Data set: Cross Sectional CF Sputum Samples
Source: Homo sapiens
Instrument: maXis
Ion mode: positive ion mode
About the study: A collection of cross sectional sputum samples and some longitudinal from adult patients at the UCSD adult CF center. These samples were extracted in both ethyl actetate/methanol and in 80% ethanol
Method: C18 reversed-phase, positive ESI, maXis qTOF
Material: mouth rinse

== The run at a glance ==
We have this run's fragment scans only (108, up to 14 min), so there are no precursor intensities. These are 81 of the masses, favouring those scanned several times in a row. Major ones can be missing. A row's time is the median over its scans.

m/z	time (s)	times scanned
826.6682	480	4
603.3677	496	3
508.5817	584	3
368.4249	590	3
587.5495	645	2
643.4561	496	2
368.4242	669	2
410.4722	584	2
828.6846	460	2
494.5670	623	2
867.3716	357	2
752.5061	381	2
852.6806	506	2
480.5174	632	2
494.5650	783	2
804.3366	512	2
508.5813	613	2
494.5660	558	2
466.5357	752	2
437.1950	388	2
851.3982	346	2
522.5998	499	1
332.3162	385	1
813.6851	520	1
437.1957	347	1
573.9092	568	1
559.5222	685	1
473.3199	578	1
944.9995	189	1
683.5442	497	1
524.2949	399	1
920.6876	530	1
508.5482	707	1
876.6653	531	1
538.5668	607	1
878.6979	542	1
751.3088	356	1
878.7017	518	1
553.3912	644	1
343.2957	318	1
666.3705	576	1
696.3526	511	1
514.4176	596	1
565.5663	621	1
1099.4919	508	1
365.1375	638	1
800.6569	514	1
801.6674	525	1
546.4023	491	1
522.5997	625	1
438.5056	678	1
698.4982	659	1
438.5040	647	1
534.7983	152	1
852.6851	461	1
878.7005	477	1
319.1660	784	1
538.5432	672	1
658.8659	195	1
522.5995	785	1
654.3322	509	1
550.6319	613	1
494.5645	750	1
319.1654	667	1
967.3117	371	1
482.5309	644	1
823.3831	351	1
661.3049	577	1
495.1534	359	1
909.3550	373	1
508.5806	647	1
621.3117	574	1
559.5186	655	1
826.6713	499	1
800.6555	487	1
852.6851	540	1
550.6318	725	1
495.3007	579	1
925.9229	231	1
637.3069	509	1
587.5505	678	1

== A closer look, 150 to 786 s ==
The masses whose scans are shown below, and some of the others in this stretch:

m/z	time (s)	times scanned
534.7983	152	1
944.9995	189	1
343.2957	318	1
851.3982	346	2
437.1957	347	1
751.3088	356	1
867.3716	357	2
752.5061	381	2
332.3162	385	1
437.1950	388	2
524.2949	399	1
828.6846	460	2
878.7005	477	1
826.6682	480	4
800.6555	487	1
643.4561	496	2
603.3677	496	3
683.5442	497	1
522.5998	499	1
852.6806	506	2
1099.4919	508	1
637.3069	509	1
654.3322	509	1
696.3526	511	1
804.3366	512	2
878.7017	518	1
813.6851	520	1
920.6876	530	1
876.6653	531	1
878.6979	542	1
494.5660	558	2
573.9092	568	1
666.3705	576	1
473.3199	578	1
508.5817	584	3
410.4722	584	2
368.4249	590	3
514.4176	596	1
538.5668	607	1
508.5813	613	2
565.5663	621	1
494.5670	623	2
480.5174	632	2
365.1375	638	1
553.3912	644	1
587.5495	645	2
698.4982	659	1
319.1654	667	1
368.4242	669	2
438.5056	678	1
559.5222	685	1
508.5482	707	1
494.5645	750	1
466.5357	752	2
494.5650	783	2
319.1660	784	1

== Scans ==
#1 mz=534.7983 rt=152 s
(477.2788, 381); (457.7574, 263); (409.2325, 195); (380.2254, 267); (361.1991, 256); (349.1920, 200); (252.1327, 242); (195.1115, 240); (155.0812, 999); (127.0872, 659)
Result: Small ions: 127.0872 C6H11N2O+.

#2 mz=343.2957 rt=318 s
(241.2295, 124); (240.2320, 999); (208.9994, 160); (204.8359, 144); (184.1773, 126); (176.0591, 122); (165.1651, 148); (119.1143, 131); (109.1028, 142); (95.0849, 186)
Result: Composition C19H39N2O3+; not identified further.

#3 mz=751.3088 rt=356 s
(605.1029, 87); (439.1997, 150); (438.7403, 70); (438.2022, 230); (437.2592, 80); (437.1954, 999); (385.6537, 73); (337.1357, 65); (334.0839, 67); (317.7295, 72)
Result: Tentative formulas, best first: C40H51N2O8S2+, score 0.15.

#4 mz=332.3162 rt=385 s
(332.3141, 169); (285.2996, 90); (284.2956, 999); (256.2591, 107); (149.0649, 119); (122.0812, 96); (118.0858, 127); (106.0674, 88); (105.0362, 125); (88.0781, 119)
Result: Tentative composition C19H42NO3+. The call may need more than this one scan.
Annotated peaks:
  118.0858 C5H12NO2+
  122.0812 C4H12NO3+
  284.2956 C18H38NO+ loss of CH4O2
  332.3141 C19H42NO3+ (precursor)
Ranked candidates for C19H41NO3 [M+H]+:
  CCCCCCCCCCCCCN(CCO)CCOCCO (in silico) (11%)
  other (89%)

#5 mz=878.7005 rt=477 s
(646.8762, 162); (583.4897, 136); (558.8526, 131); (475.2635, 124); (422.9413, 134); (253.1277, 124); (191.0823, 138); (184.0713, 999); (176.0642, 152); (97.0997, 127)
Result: Tentative composition C52H97NO7P+.

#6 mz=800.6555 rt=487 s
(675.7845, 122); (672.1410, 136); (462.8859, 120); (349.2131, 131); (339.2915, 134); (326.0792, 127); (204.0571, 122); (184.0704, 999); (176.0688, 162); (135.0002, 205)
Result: Tentative composition C46H91NO7P+. A better scan would help confirm this.

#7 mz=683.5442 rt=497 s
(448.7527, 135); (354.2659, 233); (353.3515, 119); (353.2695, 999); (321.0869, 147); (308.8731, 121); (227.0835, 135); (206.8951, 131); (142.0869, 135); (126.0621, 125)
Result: Tentative composition C40H75O8+. A better scan would help confirm this. Much of the strong signal is not assigned to this ion.

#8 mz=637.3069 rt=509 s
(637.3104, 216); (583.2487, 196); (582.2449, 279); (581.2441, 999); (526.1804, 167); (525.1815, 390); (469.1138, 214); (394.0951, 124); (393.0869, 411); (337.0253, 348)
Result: Tentative composition C33H51O8P2+.
Annotated peaks:
  393.0869 C15H23O8P2+
  394.0951 C15H24O8P2+•
  525.1815 C25H35O8P2+
  581.2441 C29H43O8P2+ loss of C4H8
  637.3104 C33H51O8P2+ (precursor)
Ranked candidates for C33H50O8P2 [M+H]+:
  CC(C)(C)c1ccc(OP2(=O)OCC3(CO2)COP(=O)(Oc2ccc(C(C)(C)C)cc2C(C)(C)C)OC3)c(C(C)(C)C)c1 (47%)
  other (53%)

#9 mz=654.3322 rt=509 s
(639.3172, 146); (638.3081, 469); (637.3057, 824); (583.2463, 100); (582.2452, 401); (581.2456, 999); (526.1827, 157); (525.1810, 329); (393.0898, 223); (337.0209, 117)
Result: Tentative composition C33H54NO8P2+. The call may need more than this one scan.
Annotated peaks:
  393.0898 C18H21NO5P2+•
  525.1810 C25H35O8P2+
  581.2456 C29H43O8P2+ loss of C4H11N
  637.3057 C33H51O8P2+ loss of NH3

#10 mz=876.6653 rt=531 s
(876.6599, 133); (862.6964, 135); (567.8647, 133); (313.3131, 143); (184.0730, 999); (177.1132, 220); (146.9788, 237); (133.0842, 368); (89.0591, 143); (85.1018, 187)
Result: Small ions: 89.0591 C4H9O2+, 85.1018 C6H13+.

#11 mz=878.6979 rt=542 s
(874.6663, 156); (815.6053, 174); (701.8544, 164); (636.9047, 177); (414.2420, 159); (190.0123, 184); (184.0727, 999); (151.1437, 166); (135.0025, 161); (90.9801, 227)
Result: Likely the lipid PC O-44:5 (C52H96NO7P, [M+H]+). Much of the strong signal is not assigned to this ion.

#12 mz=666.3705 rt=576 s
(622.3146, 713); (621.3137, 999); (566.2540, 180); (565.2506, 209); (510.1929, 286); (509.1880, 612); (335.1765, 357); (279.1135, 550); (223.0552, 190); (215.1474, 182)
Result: Precursor loses C2H7N to 621.3137.

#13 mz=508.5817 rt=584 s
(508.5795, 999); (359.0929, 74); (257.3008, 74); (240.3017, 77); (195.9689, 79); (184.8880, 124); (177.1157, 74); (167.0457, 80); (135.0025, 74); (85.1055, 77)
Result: Tentative composition C35H74N+.

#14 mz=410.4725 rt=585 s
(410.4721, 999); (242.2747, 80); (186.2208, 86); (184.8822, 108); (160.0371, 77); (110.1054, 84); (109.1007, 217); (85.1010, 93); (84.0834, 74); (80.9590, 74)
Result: Tentative composition C28H60N+.

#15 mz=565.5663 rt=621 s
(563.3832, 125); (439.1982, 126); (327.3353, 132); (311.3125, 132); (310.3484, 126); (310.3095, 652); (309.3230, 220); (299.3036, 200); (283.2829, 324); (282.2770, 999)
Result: Tentative composition C36H73N2O2+.

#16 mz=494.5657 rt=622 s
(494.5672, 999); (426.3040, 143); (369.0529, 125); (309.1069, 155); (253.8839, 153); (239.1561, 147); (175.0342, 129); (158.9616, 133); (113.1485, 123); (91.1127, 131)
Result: Tentative composition C34H72N+. Much of the strong signal is not assigned to this ion.

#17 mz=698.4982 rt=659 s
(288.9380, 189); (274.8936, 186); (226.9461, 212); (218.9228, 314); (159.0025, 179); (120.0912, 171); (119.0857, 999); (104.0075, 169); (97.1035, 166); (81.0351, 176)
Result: Tentative composition C42H68NO7+. Much of the strong signal is not assigned to this ion.

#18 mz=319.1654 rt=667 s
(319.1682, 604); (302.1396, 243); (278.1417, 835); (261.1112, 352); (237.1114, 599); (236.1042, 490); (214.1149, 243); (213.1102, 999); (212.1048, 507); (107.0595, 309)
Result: Precursor loses NH3 to 302.1396.

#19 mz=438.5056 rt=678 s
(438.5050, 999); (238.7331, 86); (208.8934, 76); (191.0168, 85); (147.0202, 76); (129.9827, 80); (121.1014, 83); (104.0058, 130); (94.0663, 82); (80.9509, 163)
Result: Small ions: 121.1014 C9H13+.

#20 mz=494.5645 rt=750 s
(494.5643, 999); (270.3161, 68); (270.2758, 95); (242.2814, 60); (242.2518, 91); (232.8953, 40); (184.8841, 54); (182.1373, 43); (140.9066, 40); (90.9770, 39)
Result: Tentative composition C34H72N+.

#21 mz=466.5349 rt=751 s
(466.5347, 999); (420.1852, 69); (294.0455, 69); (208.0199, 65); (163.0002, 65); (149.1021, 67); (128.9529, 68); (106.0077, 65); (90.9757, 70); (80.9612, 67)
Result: Tentative composition C32H68N+.

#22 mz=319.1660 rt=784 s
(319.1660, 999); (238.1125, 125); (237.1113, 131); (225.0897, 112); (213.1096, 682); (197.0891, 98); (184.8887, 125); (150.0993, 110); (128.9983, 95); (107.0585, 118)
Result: Tentative composition C18H19N6+. A better scan would help confirm this.

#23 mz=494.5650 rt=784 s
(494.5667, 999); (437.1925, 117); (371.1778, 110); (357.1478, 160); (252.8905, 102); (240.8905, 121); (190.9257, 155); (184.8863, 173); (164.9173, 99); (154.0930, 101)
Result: Tentative composition C34H72N+.

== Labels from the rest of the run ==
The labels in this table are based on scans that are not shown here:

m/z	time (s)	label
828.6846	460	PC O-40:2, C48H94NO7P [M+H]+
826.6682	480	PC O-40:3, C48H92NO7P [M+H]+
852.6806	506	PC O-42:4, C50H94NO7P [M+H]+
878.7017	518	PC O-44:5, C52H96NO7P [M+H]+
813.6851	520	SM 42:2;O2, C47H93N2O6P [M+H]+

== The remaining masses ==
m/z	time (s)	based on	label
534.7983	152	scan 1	unassigned
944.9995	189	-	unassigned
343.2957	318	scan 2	probably C19H39N2O3+
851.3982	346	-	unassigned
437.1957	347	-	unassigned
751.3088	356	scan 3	unassigned
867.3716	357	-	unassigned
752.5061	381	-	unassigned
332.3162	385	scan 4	tentatively C19H42NO3+
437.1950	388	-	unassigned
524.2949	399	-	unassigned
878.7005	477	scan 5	tentatively C52H97NO7P+
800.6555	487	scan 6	tentatively C46H91NO7P+
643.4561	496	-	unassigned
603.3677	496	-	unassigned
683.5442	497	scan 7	tentatively C40H75O8+ (the spectrum may be mixed)
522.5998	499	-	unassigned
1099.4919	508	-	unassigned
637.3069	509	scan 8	tentatively C33H51O8P2+
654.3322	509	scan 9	tentatively C33H54NO8P2+
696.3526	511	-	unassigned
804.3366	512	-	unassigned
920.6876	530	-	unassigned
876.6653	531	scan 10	unassigned
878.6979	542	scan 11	likely PC O-44:5, C52H96NO7P [M+H]+ (the spectrum may be mixed)
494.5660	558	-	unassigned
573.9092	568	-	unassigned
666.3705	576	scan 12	unassigned
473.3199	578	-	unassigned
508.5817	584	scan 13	tentatively C35H74N+
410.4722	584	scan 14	tentatively C28H60N+
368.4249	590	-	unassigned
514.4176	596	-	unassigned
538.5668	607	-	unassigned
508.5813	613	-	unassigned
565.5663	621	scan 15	tentatively C36H73N2O2+
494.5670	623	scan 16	tentatively C34H72N+ (the spectrum may be mixed)
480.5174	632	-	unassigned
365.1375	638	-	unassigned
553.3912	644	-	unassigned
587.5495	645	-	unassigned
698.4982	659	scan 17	tentatively C42H68NO7+ (the spectrum may be mixed)
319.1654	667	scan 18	unassigned
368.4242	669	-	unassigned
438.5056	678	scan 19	unassigned
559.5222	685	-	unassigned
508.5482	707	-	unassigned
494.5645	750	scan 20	tentatively C34H72N+
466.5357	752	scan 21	tentatively C32H68N+
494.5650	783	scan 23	tentatively C34H72N+
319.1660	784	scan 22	tentatively C18H19N6+